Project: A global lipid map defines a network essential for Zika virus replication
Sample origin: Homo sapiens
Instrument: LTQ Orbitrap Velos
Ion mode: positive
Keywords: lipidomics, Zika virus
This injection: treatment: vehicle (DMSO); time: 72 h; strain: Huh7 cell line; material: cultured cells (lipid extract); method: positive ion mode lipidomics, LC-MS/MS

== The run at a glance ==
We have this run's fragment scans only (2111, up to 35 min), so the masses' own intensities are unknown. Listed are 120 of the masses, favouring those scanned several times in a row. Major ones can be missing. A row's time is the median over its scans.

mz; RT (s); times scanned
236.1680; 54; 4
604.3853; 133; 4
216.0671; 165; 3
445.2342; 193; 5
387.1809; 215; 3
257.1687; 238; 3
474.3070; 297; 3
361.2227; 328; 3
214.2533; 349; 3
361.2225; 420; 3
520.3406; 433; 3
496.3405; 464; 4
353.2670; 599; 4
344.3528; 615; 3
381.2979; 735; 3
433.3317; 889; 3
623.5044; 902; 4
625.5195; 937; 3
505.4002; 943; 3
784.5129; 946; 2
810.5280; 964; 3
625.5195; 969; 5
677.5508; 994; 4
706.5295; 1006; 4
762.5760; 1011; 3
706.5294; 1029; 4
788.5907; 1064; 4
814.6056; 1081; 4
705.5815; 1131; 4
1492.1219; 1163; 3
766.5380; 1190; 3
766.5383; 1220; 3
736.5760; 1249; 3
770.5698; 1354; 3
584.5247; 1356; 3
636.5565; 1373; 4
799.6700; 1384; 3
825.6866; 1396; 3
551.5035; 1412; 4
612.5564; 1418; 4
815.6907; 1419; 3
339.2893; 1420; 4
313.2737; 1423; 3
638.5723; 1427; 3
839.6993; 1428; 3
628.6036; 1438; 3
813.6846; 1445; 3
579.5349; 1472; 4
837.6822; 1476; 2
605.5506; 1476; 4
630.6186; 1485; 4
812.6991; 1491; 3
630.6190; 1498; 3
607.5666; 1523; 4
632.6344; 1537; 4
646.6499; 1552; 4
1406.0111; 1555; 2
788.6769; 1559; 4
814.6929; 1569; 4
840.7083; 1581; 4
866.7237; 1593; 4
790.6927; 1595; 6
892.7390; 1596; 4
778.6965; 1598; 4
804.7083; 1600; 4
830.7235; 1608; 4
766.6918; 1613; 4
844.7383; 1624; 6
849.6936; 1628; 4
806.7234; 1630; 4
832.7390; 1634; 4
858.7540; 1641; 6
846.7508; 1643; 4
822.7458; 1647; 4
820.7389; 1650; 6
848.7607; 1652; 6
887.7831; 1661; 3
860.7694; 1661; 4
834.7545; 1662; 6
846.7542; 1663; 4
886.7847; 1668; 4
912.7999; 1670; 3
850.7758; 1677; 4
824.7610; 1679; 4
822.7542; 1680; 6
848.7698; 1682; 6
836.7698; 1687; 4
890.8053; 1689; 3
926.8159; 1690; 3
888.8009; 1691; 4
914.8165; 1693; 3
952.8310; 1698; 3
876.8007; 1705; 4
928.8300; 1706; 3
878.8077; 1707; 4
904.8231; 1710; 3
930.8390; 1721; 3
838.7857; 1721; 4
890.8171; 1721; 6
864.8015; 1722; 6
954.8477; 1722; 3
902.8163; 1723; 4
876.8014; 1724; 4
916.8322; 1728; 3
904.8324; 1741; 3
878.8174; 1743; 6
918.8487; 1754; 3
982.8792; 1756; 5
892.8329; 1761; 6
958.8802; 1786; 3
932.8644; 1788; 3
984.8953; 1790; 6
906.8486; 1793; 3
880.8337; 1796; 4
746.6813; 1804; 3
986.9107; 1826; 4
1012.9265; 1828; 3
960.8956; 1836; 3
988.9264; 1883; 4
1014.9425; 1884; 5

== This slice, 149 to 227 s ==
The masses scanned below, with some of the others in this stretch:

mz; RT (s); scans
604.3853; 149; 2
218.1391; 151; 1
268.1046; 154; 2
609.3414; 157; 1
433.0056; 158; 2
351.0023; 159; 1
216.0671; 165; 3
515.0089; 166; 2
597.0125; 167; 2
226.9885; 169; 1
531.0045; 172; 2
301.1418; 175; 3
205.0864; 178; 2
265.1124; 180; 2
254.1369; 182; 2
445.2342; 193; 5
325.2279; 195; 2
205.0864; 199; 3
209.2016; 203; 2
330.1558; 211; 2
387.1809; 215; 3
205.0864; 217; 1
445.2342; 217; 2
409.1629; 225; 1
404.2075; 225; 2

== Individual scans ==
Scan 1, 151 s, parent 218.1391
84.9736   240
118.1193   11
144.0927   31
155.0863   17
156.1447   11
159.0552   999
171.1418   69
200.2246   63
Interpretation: Tentative composition C10H20NO4+. Some main peaks are unassigned, so the spectrum may be mixed.

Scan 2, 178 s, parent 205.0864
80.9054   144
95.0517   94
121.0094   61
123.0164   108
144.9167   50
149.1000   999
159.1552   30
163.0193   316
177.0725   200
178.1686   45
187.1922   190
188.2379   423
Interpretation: Reads as siloxane background ion. A better scan would help confirm this.

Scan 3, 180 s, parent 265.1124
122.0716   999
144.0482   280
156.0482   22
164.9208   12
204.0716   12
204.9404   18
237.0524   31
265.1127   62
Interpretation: Composition C12H17N4OS+; not identified further. Class: Diazines.
Assigned peaks: m/z 265.1127 C12H17N4OS+ precursor | m/z 144.0482 C6H10NOS+ | m/z 122.0716 C6H8N3+

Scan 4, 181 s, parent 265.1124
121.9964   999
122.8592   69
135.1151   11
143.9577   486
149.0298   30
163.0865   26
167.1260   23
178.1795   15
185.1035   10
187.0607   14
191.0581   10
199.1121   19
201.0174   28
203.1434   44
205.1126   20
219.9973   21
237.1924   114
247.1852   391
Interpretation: Composition C12H17N4OS+; not identified further. A better scan would help confirm this. Some main peaks are unassigned, so the spectrum may be mixed.

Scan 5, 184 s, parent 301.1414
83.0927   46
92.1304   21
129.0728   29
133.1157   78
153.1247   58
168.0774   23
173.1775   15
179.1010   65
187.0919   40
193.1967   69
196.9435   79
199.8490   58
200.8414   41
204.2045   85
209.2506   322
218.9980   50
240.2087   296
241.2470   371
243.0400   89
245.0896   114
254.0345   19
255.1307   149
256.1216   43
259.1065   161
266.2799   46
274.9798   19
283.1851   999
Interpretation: Composition C16H22NaO4+; not identified further. This ion alone may not settle the call. Some main peaks are unassigned, so the spectrum may be mixed.

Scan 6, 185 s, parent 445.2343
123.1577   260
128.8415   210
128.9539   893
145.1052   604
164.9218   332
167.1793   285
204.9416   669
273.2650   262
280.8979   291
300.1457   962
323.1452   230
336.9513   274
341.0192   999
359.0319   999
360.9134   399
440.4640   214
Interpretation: Reads as siloxane background ion.

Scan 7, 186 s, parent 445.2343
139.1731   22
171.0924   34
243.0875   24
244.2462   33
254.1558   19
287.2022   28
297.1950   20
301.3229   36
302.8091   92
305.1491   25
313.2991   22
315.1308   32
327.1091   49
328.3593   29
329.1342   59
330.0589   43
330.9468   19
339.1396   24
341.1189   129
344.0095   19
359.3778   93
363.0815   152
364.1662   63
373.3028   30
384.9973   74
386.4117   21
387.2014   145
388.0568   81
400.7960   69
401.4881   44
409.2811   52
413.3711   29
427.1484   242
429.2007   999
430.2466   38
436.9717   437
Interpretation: Reads as siloxane background ion. A better scan would help confirm this.

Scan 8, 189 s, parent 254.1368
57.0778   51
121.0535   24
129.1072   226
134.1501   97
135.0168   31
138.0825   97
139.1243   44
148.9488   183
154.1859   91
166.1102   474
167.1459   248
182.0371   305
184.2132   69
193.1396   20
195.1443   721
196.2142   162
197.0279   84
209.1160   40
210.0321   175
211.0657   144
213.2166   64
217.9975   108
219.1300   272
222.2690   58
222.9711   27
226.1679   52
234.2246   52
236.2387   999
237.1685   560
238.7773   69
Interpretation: Tentative composition C11H21NNaO4+. This ion alone may not settle the call. Some main peaks are unassigned, so the spectrum may be mixed.

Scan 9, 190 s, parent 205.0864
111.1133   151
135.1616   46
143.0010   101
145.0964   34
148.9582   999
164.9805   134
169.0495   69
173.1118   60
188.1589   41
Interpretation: Reads as inorganic or metal-containing ion. A better scan would help confirm this.

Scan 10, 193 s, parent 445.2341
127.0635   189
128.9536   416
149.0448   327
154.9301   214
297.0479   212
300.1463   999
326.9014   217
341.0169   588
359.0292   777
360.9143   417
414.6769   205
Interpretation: Reads as siloxane background ion.

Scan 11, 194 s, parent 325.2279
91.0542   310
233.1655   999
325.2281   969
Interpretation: [M]+ of C21H29N2O, probably Denatonium, CC[N+](CC)(CC(=O)Nc1c(C)cccc1C)Cc1ccccc1. Class: Carboxylic acids and derivatives.
Assigned peaks: m/z 325.2281 C21H29N2O+ precursor | m/z 233.1655 C14H21N2O+ (loss of C7H8) | m/z 91.0542 C7H7+ benzyl/tropylium
Chance of each structure for C21H29N2O [M]+: Denatonium, CC[N+](CC)(CC(=O)Nc1c(C)cccc1C)Cc1ccccc1 0.90 | none of these 0.10

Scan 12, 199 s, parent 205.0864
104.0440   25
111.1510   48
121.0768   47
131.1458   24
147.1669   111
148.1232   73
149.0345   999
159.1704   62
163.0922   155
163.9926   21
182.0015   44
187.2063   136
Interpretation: Reads as inorganic or metal-containing ion. A better scan would help confirm this.

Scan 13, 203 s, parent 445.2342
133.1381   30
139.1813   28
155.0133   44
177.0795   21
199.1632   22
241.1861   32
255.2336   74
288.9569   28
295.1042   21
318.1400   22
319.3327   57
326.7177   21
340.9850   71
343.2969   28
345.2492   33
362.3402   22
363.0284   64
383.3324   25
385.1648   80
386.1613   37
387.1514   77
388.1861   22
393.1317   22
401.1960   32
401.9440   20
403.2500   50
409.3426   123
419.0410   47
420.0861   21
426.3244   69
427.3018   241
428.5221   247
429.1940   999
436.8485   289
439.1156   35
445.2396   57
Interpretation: Reads as siloxane background ion. A better scan would help confirm this.

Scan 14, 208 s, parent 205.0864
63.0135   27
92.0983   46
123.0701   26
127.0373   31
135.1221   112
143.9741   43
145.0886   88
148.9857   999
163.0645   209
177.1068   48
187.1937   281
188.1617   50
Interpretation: Tentative composition C12H13O3+. A better scan would help confirm this. Some main peaks are unassigned, so the spectrum may be mixed.

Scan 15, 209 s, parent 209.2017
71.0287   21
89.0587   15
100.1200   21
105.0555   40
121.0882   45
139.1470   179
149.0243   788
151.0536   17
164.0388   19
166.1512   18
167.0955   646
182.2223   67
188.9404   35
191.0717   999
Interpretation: Reads as siloxane background ion. A better scan would help confirm this.

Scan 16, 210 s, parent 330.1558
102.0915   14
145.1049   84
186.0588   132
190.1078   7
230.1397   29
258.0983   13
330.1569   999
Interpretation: Tentative formulas, best first: C16H28NO2S2+, score 0.12. Fragments with one fitting formula: 102.0915 C5H12NO+.

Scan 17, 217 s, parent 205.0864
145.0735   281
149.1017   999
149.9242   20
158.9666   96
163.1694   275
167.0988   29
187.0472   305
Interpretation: Tentative composition C12H13O3+. A better scan would help confirm this. Some main peaks are unassigned, so the spectrum may be mixed.

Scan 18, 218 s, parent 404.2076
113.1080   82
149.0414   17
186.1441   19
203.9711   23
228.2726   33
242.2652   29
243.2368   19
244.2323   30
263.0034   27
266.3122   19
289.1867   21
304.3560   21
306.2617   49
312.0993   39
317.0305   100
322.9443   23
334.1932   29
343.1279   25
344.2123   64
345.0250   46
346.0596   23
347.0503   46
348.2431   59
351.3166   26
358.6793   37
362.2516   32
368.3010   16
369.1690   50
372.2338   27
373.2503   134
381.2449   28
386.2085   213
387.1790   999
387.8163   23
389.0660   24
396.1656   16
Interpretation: Tentative composition C22H30NO6+.
Assigned peaks: m/z 387.1790 C22H27O6+ (loss of NH3) | m/z 369.1690 C22H25O5+ (loss of H2O + NH3)
Chance of each structure for C22H26O6 [M+NH4]+: Schisanhenol B, COc1cc2c(c(O)c1OC)-c1c(cc3c(c1OC)OCO3)CC(C)C(C)C2 0.16 | (+)Gomisin-M2, COc1cc2c(c(OC)c1OC)-c1c(cc3c(c1O)OCO3)CC(C)C(C)C2 0.05 | none of these 0.79

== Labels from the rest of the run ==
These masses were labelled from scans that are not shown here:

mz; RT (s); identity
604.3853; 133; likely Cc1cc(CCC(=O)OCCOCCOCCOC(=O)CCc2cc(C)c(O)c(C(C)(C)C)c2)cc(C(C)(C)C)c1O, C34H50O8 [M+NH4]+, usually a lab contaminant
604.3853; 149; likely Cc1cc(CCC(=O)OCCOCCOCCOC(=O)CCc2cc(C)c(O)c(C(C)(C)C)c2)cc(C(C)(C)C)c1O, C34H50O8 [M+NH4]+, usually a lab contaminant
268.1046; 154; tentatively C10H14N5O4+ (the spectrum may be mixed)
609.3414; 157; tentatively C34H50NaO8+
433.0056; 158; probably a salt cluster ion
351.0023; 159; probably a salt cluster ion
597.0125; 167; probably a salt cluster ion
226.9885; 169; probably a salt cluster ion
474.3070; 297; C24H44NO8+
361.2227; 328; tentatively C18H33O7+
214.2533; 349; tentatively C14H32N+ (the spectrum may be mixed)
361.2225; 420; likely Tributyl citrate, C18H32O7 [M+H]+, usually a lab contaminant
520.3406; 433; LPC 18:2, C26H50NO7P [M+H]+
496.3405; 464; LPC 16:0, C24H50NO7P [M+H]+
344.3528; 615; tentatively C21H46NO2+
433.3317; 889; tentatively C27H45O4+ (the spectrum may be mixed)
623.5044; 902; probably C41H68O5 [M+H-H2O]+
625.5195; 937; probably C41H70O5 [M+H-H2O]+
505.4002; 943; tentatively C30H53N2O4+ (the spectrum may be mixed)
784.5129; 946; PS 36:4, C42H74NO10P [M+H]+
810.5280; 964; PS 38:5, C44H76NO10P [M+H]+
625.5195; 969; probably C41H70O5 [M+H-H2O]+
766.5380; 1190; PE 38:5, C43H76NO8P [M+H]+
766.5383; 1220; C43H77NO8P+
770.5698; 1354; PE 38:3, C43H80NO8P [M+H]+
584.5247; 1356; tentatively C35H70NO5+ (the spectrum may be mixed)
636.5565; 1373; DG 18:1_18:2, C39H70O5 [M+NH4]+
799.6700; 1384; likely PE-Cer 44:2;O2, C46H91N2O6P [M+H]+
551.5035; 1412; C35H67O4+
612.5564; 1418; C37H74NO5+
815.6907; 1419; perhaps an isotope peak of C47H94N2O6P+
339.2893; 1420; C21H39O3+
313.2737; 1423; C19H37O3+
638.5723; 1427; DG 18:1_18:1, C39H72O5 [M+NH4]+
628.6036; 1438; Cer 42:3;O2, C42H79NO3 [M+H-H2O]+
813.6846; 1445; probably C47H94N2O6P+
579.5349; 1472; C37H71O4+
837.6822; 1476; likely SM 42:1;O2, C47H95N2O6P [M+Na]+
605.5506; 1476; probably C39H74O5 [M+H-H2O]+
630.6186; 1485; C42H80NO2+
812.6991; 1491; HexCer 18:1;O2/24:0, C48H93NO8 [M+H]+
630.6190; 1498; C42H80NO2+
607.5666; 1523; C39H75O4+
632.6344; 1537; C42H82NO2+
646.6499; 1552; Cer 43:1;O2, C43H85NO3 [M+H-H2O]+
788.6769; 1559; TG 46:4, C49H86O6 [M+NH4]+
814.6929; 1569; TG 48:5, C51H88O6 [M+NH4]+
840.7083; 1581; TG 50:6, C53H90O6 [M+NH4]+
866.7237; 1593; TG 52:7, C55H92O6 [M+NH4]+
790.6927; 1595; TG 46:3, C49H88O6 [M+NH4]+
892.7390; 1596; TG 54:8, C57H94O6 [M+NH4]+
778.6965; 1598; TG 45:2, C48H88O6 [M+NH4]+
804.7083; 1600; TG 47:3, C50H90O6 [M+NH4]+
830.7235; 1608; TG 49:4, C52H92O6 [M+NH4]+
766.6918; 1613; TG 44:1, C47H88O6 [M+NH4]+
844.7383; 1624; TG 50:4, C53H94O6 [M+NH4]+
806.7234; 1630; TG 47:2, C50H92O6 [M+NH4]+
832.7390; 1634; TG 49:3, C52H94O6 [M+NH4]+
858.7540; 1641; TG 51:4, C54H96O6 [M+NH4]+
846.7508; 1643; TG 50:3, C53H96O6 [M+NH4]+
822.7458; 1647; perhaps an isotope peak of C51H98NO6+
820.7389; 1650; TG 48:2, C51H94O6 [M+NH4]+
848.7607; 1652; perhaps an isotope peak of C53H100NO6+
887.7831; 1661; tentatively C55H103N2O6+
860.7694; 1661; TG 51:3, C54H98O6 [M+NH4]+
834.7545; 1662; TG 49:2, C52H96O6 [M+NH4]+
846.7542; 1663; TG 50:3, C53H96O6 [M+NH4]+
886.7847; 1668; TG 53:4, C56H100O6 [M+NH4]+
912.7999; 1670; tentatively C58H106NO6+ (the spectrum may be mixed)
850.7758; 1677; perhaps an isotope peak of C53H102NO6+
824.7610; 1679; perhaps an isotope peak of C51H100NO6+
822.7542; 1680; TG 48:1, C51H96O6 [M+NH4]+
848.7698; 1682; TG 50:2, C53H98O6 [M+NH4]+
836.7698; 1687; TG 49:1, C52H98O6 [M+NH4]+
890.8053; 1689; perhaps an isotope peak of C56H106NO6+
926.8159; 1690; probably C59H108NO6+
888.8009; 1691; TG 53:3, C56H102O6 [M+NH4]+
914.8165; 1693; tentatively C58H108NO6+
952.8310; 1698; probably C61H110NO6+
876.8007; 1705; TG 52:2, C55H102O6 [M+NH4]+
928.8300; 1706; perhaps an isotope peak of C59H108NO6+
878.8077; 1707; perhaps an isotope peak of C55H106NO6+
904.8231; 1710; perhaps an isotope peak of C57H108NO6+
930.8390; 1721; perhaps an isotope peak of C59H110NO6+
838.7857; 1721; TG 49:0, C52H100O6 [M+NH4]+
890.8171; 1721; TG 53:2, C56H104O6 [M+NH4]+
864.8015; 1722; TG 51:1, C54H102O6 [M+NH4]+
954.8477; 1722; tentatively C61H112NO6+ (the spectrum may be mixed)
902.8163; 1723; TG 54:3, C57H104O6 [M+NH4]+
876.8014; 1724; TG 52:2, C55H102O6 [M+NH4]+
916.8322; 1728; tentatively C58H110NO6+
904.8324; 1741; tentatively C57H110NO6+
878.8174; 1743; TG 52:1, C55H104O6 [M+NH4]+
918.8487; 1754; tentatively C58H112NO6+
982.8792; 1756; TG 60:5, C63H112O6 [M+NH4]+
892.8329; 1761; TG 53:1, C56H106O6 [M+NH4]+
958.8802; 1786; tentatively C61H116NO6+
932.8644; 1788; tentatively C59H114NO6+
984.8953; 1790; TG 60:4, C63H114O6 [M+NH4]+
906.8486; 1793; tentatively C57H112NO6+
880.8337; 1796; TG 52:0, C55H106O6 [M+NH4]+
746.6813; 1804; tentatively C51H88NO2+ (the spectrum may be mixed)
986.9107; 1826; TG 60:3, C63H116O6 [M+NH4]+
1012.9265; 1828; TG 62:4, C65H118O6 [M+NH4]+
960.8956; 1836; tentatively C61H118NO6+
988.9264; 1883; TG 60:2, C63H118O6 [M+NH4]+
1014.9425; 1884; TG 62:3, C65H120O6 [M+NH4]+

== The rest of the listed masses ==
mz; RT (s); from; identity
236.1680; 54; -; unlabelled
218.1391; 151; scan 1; tentatively C10H20NO4+ (the spectrum may be mixed)
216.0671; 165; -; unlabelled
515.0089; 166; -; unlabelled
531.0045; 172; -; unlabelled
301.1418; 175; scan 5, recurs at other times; probably C16H22NaO4+ (the spectrum may be mixed) (perhaps background, or a peak's tail)
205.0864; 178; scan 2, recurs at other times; probably a siloxane background ion (perhaps background, or a peak's tail)
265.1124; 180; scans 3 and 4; C12H17N4OS+
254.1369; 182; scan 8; tentatively C11H21NNaO4+ (the spectrum may be mixed)
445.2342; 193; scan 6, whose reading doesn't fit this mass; unlabelled
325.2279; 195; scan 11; likely Denatonium, C21H29N2O [M]+, usually a lab contaminant
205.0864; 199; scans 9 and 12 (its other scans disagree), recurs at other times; probably an inorganic or metal-containing ion (perhaps background, or a peak's tail)
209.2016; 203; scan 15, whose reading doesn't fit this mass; unlabelled
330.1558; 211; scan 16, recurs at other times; unlabelled (perhaps background, or a peak's tail)
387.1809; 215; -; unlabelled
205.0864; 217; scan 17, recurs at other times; tentatively C12H13O3+ (the spectrum may be mixed) (perhaps background, or a peak's tail)
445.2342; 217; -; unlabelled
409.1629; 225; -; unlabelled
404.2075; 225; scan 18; tentatively C22H30NO6+
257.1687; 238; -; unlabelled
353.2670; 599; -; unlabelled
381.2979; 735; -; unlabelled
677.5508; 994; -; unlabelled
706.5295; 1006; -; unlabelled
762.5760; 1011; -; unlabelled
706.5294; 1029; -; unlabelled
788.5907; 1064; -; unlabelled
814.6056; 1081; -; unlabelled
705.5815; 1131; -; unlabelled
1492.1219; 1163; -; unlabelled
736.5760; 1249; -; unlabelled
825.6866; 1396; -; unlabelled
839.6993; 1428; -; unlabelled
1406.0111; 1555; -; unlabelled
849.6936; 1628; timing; probably [M+Na]+ of the molecule that gives 844.7383 (TG 50:4)

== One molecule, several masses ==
- At 1624 s, 2 masses probably come from one molecule, TG 50:4 (C53H94O6): 844.7383 [M+NH4]+ and 849.6936 [M+Na]+.